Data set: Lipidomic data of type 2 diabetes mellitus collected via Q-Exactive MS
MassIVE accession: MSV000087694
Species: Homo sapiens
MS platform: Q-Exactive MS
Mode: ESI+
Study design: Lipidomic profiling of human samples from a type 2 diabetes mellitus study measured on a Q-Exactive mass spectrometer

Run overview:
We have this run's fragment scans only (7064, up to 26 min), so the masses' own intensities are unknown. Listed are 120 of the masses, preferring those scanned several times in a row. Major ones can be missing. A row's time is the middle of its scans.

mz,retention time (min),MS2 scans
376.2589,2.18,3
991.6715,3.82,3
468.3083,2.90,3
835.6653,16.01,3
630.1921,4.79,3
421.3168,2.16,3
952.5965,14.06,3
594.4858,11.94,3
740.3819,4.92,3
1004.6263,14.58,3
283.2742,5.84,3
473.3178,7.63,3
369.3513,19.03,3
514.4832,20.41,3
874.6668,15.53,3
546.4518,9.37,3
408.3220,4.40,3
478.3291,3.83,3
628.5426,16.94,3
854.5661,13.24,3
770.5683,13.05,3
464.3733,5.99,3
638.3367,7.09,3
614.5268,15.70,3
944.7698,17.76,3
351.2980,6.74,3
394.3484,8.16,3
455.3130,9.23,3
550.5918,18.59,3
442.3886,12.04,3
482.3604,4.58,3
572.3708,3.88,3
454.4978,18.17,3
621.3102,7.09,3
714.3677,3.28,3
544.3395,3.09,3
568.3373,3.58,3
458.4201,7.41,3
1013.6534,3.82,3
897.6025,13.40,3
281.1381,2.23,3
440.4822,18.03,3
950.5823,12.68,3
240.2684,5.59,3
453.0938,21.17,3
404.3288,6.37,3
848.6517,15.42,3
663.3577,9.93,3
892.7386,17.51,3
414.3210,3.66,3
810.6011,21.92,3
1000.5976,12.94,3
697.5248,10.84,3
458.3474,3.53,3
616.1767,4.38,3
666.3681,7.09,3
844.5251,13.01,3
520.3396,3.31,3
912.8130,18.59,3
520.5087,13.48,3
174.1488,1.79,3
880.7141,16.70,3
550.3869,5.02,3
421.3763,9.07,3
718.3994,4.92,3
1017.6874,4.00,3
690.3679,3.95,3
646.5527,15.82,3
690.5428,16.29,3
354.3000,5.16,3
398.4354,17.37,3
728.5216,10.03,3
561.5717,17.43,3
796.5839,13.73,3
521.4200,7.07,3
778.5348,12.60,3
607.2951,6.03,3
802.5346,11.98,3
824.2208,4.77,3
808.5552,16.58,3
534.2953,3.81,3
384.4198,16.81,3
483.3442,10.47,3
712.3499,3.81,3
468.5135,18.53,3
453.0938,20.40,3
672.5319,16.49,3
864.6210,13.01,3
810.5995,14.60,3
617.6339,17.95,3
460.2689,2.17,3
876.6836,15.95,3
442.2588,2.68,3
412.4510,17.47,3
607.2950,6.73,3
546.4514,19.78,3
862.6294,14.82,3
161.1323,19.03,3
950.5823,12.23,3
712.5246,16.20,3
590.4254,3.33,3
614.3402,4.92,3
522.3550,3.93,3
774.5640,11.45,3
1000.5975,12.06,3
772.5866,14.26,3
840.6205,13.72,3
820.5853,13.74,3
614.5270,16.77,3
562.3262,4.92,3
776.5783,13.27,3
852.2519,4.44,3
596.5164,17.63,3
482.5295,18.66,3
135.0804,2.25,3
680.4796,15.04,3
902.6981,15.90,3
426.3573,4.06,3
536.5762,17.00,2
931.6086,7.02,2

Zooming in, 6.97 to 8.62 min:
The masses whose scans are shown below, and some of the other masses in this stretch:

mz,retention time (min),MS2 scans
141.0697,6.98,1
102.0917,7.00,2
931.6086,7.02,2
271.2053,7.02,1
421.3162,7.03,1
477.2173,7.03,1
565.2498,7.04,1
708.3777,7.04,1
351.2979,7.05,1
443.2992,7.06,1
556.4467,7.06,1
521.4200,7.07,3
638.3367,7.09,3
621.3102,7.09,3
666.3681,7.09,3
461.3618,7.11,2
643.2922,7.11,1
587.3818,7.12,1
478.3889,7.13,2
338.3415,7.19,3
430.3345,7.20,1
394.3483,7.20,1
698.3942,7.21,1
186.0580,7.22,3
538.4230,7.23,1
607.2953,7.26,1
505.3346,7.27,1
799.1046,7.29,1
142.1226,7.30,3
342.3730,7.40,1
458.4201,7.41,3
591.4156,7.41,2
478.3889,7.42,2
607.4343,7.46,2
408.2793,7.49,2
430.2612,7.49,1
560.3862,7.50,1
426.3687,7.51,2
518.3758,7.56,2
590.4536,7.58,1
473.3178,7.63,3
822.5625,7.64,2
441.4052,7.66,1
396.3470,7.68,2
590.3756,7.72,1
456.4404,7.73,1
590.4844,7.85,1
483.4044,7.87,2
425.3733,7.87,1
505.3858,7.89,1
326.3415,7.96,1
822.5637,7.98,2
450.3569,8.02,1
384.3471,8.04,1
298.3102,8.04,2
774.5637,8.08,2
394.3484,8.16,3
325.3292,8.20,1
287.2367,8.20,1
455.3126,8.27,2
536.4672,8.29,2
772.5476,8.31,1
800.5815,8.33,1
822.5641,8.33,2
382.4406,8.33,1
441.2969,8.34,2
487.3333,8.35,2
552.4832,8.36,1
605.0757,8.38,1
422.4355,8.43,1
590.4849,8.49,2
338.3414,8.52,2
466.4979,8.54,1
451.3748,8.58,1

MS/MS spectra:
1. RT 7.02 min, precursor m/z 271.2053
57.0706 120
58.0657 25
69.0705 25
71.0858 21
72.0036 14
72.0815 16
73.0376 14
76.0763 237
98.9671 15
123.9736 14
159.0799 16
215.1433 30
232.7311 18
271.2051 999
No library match. No confident formula. Mass differences fit C4H8 to 215.1433. Fragments with one fitting formula: 71.0858 C5H11+, 69.0705 C5H9+, 58.0657 C3H8N+.

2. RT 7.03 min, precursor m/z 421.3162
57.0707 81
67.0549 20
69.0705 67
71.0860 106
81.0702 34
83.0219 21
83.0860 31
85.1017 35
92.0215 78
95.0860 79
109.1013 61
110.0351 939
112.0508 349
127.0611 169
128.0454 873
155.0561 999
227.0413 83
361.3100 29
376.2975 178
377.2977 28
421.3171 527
Tentative composition C23H41N4O3+. Estimated probability 0.61.
Peak formulas, by exact mass:
- m/z 421.3171 C23H41N4O3+ precursor
- m/z 376.2975 C22H38N3O2+
- m/z 155.0561 C5H7N4O2+
- m/z 128.0454 C4H6N3O2+
- m/z 127.0611 C4H7N4O+
- m/z 112.0508 C4H6N3O+
- m/z 110.0351 C4H4N3O+
- m/z 109.1013 C8H13+
- m/z 95.0860 C7H11+
- m/z 71.0860 C5H11+
- m/z 69.0705 C5H9+
- m/z 57.0707 C4H9+

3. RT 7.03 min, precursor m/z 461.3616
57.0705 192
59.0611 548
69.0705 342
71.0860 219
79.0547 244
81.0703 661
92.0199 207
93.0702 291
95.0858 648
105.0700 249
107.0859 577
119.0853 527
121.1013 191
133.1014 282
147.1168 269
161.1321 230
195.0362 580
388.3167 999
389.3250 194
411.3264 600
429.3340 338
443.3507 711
Ion C29H49O4+, likely [M+H]+ of C29H48O4; structure open. Estimated probability 0.74.
Candidates for C29H48O4 [M+H]+, with the chance of each:
- Lexacalcitol, C=C1C(=CC=C2CCCC3(C)C2CCC3C(C)OCCCC(O)(CC)CC)CC(O)CC1O: 8%
- CC(=O)OC1CCC2(C)C3CCC4(C)C(C(C)CCCC(C)C)CCC4C3CC(=O)C2(O)C1: 5%
- other: 87%
Peak formulas, by exact mass:
- m/z 411.3264 C28H43O2+
- m/z 161.1321 C12H17+
- m/z 147.1168 C11H15+
- m/z 133.1014 C10H13+
- m/z 121.1013 C9H13+
- m/z 119.0853 C9H11+
- m/z 107.0859 C8H11+
- m/z 105.0700 C8H9+
- m/z 95.0858 C7H11+
- m/z 93.0702 C7H9+
- m/z 81.0703 C6H9+
- m/z 79.0547 C6H7+
- m/z 71.0860 C5H11+
- m/z 69.0705 C5H9+
- m/z 57.0705 C4H9+

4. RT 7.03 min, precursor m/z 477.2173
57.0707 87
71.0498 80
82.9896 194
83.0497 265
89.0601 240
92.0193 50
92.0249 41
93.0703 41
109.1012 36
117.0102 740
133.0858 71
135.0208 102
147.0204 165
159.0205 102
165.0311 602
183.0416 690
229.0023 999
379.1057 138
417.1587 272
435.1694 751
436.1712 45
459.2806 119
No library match. No confident formula. Fragments with one fitting formula: 133.0858 C6H13O3+, 89.0601 C4H9O2+, 83.0497 C5H7O+, 71.0498 C4H7O+. Often a marker: 89.0601 (polyethylene glycol unit); isomers are possible.

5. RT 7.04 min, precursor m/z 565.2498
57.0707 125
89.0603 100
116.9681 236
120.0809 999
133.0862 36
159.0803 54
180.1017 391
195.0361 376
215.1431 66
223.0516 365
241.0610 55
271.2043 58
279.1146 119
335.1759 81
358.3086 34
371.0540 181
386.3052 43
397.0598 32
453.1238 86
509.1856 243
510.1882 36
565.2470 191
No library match. No confident formula. Fragments with one fitting formula: 120.0809 C8H10N+, 89.0603 C4H9O2+. Often a marker: 120.0809 (phenylalanine immonium); isomers are possible.

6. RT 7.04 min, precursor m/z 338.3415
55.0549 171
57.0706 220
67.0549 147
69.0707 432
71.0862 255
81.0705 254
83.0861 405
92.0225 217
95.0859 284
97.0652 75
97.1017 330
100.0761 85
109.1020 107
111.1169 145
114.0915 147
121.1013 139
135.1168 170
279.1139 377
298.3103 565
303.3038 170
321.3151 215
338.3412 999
Ion C22H44NO+, likely [M+H]+ of C22H43NO; structure open. Estimated probability 0.76. Likely class: Fatty Acyls.
Peak formulas, by exact mass:
- m/z 338.3412 C22H44NO+ precursor
- m/z 321.3151 C22H41O+
- m/z 298.3103 C19H40NO+
- m/z 135.1168 C10H15+
- m/z 121.1013 C9H13+
- m/z 114.0915 C6H12NO+
- m/z 111.1169 C8H15+
- m/z 109.1020 C8H13+
- m/z 100.0761 C5H10NO+
- m/z 97.1017 C7H13+
- m/z 97.0652 C6H9O+
- m/z 95.0859 C7H11+
- m/z 83.0861 C6H11+
- m/z 81.0705 C6H9+
- m/z 71.0862 C5H11+
- m/z 69.0707 C5H9+
- m/z 67.0549 C5H7+
- m/z 57.0706 C4H9+
- m/z 55.0549 C4H7+

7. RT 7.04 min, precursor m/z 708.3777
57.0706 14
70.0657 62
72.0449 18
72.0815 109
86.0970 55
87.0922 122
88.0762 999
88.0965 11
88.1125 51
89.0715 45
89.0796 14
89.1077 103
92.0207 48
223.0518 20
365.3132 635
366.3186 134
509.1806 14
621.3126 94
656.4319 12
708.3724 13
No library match. No confident formula. Fragments with one fitting formula: 89.1077 C4H13N2+, 88.1125 C5H14N+, 88.0762 C4H10NO+, 87.0922 C4H11N2+, 86.0970 C5H12N+, 70.0657 C4H8N+.

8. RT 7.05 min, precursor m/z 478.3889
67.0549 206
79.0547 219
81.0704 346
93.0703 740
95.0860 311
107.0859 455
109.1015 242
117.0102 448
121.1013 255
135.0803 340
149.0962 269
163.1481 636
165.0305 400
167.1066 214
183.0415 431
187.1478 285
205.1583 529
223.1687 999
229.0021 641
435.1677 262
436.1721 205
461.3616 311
Tentative composition C29H52NO4+. Estimated probability 0.74.
Peak formulas, by exact mass:
- m/z 205.1583 C14H21O+
- m/z 187.1478 C14H19+
- m/z 167.1066 C10H15O2+
- m/z 163.1481 C12H19+
- m/z 149.0962 C10H13O+
- m/z 135.0803 C9H11O+
- m/z 121.1013 C9H13+
- m/z 109.1015 C8H13+
- m/z 107.0859 C8H11+
- m/z 95.0860 C7H11+
- m/z 93.0703 C7H9+
- m/z 81.0704 C6H9+
- m/z 79.0547 C6H7+
- m/z 67.0549 C5H7+

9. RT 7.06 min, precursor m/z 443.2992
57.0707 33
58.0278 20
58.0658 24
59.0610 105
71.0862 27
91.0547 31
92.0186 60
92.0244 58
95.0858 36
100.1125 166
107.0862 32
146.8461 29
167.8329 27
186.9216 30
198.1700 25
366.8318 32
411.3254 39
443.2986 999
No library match. No confident formula. Fragments with one fitting formula: 107.0862 C8H11+, 100.1125 C6H14N+, 95.0858 C7H11+, 92.0244 C4H2N3+, 91.0547 C7H7+, 71.0862 C5H11+, 59.0610 C2H7N2+. Often a marker: 91.0547 (benzyl or tropylium); isomers are possible.

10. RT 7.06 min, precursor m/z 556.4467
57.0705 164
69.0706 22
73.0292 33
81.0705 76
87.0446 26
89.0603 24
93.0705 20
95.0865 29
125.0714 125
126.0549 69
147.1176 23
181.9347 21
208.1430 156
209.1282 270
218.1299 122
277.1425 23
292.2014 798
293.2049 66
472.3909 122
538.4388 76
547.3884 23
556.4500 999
Tentative composition C34H58N3O3+. Another ion of the same compound would help confirm this.

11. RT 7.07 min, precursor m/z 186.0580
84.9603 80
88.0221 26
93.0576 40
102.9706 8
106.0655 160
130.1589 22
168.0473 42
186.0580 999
Tentative composition C8H12NO2S+. Estimated probability 0.62.
Peak formulas, by exact mass:
- m/z 186.0580 C8H12NO2S+ precursor
- m/z 168.0473 C8H10NOS+
- m/z 106.0655 C7H8N+
- m/z 93.0576 C6H7N+•
- m/z 88.0221 C3H6NS+

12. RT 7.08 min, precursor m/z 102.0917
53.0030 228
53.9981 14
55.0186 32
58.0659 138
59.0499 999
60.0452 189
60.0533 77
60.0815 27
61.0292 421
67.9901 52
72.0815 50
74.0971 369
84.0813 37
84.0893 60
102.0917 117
Tentative composition C5H12NO+. Estimated probability 0.90.
Peak formulas, by exact mass:
- m/z 102.0917 C5H12NO+ precursor
- m/z 74.0971 C4H12N+
- m/z 72.0815 C4H10N+
- m/z 60.0452 C2H6NO+
- m/z 59.0499 C3H7O+
- m/z 58.0659 C3H8N+

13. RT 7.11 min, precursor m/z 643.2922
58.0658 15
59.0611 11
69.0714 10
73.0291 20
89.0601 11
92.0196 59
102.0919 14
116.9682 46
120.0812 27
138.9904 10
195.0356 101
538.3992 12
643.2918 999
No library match. No confident formula. Fragments with one fitting formula: 120.0812 C8H10N+, 102.0919 C5H12NO+, 89.0601 C4H9O2+, 73.0291 C3H5O2+, 58.0658 C3H8N+. Often a marker: 120.0812 (phenylalanine immonium); isomers are possible.

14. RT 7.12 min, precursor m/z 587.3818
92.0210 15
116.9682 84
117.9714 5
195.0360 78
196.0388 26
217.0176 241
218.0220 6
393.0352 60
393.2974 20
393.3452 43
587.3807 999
Ion formula C35H52N2NaO4+; adduct and structure open. Another ion of the same compound would help confirm this.

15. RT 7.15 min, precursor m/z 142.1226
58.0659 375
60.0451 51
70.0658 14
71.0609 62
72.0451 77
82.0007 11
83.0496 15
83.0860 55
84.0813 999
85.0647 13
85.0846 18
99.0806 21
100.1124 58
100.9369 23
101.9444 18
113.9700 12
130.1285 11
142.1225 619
Ion C8H16NO+, likely [M+H]+ of C8H15NO; structure open. Estimated probability 0.72.
Peak formulas, by exact mass:
- m/z 142.1225 C8H16NO+ precursor
- m/z 100.1124 C6H14N+
- m/z 84.0813 C5H10N+
- m/z 83.0860 C6H11+
- m/z 72.0451 C3H6NO+
- m/z 60.0451 C2H6NO+
- m/z 58.0659 C3H8N+

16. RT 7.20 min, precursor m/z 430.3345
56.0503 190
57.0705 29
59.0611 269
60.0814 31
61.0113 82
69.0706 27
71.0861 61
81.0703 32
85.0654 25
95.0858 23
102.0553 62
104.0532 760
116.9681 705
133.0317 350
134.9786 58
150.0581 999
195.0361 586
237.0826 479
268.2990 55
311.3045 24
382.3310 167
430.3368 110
Ion C24H48NO3S+, likely [M+H]+ of C24H47NO3S; structure open. Estimated probability 0.99. Likely class: Carboxylic acids and derivatives.
Candidates for C24H47NO3S [M+H]+, with the chance of each:
- Met-C19:0, CCCCCCCCCCCCCCCCCCC(=O)NC(CCSC)C(=O)O (in silico): 12%
- other: 88%
Peak formulas, by exact mass:
- m/z 430.3368 C24H48NO3S+ precursor
- m/z 150.0581 C5H12NO2S+
- m/z 133.0317 C5H9O2S+
- m/z 104.0532 C4H10NS+
- m/z 102.0553 C4H8NO2+
- m/z 71.0861 C5H11+
- m/z 61.0113 C2H5S+
- m/z 56.0503 C3H6N+

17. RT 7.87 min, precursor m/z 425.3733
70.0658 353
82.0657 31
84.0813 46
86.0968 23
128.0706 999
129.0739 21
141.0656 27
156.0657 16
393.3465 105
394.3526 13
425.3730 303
Ion C25H49N2O3+, likely [M+H]+ of C25H48N2O3; structure open. Estimated probability 0.96. Likely class: Carboxylic acids and derivatives.
Candidates for C25H48N2O3 [M+H]+, with the chance of each:
- CCCCCCCCCCCCCCCCCCNC(=O)C1CCCN1C(=O)OC (in silico): 16%
- other: 84%
Peak formulas, by exact mass:
- m/z 425.3730 C25H49N2O3+ precursor
- m/z 128.0706 C6H10NO2+
- m/z 84.0813 C5H10N+
- m/z 70.0658 C4H8N+

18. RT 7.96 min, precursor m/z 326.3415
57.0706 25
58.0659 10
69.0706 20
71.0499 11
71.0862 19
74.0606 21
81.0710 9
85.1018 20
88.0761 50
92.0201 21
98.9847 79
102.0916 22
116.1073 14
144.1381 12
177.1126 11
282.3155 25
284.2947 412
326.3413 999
Ion C21H44NO+, likely [M+H]+ of C21H43NO; structure open. Estimated probability 0.97. Likely class: Fatty Acyls.
Candidates for C21H43NO [M+H]+, with the chance of each:
- N-propan-2-yloctadecanamide, CCCCCCCCCCCCCCCCCC(=O)NC(C)C: 44%
- 16-methyl-N-propan-2-ylheptadecanamide, CC(C)CCCCCCCCCCCCCCC(=O)NC(C)C: 3%
- other: 53%
Peak formulas, by exact mass:
- m/z 326.3413 C21H44NO+ precursor
- m/z 284.2947 C18H38NO+
- m/z 282.3155 C19H40N+
- m/z 102.0916 C5H12NO+
- m/z 88.0761 C4H10NO+
- m/z 85.1018 C6H13+
- m/z 74.0606 C3H8NO+
- m/z 71.0862 C5H11+
- m/z 69.0706 C5H9+
- m/z 57.0706 C4H9+

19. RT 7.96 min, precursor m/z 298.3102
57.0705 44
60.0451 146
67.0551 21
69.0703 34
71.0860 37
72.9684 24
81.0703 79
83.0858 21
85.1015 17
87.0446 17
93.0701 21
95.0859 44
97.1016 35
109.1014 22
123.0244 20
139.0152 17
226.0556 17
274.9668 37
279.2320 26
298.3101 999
Ion formula C19H40NO+; adduct and structure open. Estimated probability 0.99.
Peak formulas, by exact mass:
- m/z 298.3101 C19H40NO+ precursor
- m/z 109.1014 C8H13+
- m/z 97.1016 C7H13+
- m/z 95.0859 C7H11+
- m/z 93.0701 C7H9+
- m/z 85.1015 C6H13+
- m/z 83.0858 C6H11+
- m/z 81.0703 C6H9+
- m/z 71.0860 C5H11+
- m/z 69.0703 C5H9+
- m/z 67.0551 C5H7+
- m/z 60.0451 C2H6NO+
- m/z 57.0705 C4H9+

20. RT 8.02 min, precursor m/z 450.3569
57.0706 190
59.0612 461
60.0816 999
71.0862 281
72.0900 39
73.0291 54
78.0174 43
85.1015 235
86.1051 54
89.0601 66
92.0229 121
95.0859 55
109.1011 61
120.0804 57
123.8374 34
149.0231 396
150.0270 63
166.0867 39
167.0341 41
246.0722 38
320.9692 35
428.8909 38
Ion formula C27H48NO4+; adduct and structure open. Another ion of the same compound would help confirm this. Estimated probability 0.90.
Peak formulas, by exact mass:
- m/z 167.0341 C8H7O4+
- m/z 149.0231 C8H5O3+
- m/z 109.1011 C8H13+
- m/z 95.0859 C7H11+
- m/z 85.1015 C6H13+
- m/z 73.0291 C3H5O2+
- m/z 71.0862 C5H11+
- m/z 57.0706 C4H9+

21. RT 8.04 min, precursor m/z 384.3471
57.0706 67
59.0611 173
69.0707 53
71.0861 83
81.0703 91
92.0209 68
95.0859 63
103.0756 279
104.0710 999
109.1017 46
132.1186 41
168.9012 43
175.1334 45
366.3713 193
Ion C23H46NO3+, likely [M+H]+ of C23H45NO3; structure open. Estimated probability 0.94.
Peak formulas, by exact mass:
- m/z 175.1334 C9H19O3+
- m/z 109.1017 C8H13+
- m/z 104.0710 C4H10NO2+
- m/z 103.0756 C5H11O2+
- m/z 95.0859 C7H11+
- m/z 81.0703 C6H9+
- m/z 71.0861 C5H11+
- m/z 69.0707 C5H9+
- m/z 57.0706 C4H9+

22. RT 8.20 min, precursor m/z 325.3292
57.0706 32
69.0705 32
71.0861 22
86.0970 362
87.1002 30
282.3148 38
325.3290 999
Tentatively 1-piperidin-1-ylhexadecan-1-one, CCCCCCCCCCCCCCCC(=O)N1CCCCC1 or a related isomer (C21H41NO, [M+H]+). Estimated probability 0.60. Likely class: Piperidines. What was isolated is the M+1 isotope of that ion.

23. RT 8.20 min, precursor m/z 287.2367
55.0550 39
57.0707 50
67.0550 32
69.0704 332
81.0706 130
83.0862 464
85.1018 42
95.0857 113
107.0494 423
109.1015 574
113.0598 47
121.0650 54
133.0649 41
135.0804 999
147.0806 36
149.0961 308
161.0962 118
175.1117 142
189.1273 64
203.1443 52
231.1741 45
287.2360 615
Ion formula C20H31O+; adduct and structure open. Estimated probability 1.00.
Peak formulas, by exact mass:
- m/z 287.2360 C20H31O+ precursor
- m/z 231.1741 C16H23O+
- m/z 203.1443 C14H19O+
- m/z 189.1273 C13H17O+
- m/z 175.1117 C12H15O+
- m/z 161.0962 C11H13O+
- m/z 149.0961 C10H13O+
- m/z 135.0804 C9H11O+
- m/z 133.0649 C9H9O+
- m/z 121.0650 C8H9O+
- m/z 109.1015 C8H13+
- m/z 107.0494 C7H7O+
- m/z 95.0857 C7H11+
- m/z 85.1018 C6H13+
- m/z 83.0862 C6H11+
- m/z 81.0706 C6H9+
- m/z 69.0704 C5H9+
- m/z 57.0707 C4H9+

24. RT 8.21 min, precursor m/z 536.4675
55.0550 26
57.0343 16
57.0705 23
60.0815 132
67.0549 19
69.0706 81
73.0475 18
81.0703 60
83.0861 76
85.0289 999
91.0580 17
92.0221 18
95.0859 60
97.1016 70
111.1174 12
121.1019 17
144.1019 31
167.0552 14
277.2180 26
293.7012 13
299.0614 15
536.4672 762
Lipid CAR 26:2 (C33H61NO4, [M+H]+); chains and positions are not fixed. Estimated probability 0.98.
Peak formulas, by exact mass:
- m/z 536.4672 C33H62NO4+ precursor
- m/z 97.1016 C7H13+
- m/z 95.0859 C7H11+
- m/z 85.0289 C4H5O2+
- m/z 83.0861 C6H11+
- m/z 81.0703 C6H9+
- m/z 69.0706 C5H9+
- m/z 60.0815 C3H10N+

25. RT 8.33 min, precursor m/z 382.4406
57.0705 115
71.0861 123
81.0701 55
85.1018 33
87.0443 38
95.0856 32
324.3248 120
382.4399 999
Ion formula C26H56N+; adduct and structure open. Estimated probability 0.98. Likely class: Organonitrogen compounds.
Peak formulas, by exact mass:
- m/z 382.4399 C26H56N+ precursor
- m/z 85.1018 C6H13+
- m/z 71.0861 C5H11+
- m/z 57.0705 C4H9+

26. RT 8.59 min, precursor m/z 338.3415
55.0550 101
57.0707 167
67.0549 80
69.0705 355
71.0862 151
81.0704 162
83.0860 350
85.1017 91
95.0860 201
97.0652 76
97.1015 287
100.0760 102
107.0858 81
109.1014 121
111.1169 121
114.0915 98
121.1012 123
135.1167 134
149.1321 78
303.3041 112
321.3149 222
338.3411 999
Ion formula C22H44NO+; adduct and structure open. Estimated probability 1.00. Likely class: Fatty Acyls. May be an in-source fragment.
Peak formulas, by exact mass:
- m/z 338.3411 C22H44NO+ precursor
- m/z 149.1321 C11H17+
- m/z 135.1167 C10H15+
- m/z 121.1012 C9H13+
- m/z 114.0915 C6H12NO+
- m/z 111.1169 C8H15+
- m/z 109.1014 C8H13+
- m/z 107.0858 C8H11+
- m/z 100.0760 C5H10NO+
- m/z 97.1015 C7H13+
- m/z 97.0652 C6H9O+
- m/z 95.0860 C7H11+
- m/z 85.1017 C6H13+
- m/z 83.0860 C6H11+
- m/z 81.0704 C6H9+
- m/z 71.0862 C5H11+
- m/z 69.0705 C5H9+
- m/z 67.0549 C5H7+
- m/z 57.0707 C4H9+
- m/z 55.0550 C4H7+

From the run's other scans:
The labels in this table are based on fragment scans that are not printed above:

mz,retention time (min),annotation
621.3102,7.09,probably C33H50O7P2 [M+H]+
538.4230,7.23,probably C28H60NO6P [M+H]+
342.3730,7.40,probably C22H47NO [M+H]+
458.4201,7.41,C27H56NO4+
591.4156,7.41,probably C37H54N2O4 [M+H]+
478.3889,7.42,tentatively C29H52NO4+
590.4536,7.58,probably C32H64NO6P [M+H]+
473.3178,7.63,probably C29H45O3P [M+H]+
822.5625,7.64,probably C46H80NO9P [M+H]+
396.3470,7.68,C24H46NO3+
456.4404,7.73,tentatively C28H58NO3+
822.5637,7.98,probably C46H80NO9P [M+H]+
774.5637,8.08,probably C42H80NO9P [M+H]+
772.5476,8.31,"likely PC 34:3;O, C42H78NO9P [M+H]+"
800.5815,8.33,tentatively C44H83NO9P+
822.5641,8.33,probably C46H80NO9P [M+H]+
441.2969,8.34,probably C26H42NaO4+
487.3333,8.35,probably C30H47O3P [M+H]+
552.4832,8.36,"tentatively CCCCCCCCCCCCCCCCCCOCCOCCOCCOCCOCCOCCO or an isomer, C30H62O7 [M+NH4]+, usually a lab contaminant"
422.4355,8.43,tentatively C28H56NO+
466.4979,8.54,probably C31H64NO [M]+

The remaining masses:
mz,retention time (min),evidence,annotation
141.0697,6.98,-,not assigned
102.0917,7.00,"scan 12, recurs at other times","tentatively C5H12NO+ (perhaps background, or a peak's tail)"
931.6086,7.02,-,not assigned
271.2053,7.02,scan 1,not assigned
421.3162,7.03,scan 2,tentatively C23H41N4O3+
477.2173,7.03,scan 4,not assigned
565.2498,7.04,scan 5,not assigned
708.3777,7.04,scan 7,not assigned
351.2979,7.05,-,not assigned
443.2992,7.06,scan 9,not assigned
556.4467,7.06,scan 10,tentatively C34H58N3O3+
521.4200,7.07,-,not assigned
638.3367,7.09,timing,probably [M+NH4]+ of the molecule that gives 621.3102 (C33H50O7P2)
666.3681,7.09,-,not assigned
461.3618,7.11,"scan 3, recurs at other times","probably C29H48O4 [M+H]+ (perhaps background, or a peak's tail)"
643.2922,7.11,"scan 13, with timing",probably [M+Na]+ of the molecule that gives 621.3102 (C33H50O7P2)
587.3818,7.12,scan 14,probably C35H52N2NaO4+
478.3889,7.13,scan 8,tentatively C29H52NO4+
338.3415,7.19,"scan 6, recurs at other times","probably C22H43NO [M+H]+ (perhaps background, or a peak's tail)"
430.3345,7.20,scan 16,probably C24H47NO3S [M+H]+
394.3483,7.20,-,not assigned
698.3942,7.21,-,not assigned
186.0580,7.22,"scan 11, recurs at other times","tentatively C8H12NO2S+ (perhaps background, or a peak's tail)"
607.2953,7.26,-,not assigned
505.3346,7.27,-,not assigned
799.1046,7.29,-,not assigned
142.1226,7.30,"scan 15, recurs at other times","probably C8H15NO [M+H]+ (perhaps background, or a peak's tail)"
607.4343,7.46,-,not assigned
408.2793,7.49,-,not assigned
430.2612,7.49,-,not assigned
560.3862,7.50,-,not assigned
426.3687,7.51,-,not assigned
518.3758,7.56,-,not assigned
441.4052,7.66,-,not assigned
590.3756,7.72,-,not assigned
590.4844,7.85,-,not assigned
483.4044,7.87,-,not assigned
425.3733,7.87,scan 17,probably C25H48N2O3 [M+H]+
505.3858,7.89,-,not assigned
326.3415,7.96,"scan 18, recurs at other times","probably C21H43NO [M+H]+ (perhaps background, or a peak's tail)"
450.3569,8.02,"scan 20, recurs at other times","probably C27H48NO4+ (perhaps background, or a peak's tail)"
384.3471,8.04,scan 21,probably C23H45NO3 [M+H]+
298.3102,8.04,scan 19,C19H40NO+
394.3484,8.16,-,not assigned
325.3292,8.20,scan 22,perhaps an isotope peak of C21H42NO+
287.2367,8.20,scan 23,C20H31O+
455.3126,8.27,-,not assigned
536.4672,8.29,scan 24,"CAR 26:2, C33H61NO4 [M+H]+"
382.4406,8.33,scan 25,C26H56N+
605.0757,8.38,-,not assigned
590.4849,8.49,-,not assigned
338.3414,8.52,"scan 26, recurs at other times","C22H44NO+ (perhaps background, or a peak's tail)"
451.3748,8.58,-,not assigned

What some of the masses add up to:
- At 7.09 min, 3 masses probably come from one molecule, C33H50O7P2: 621.3102 [M+H]+, 643.2922 [M+Na]+ and 638.3367 [M+NH4]+.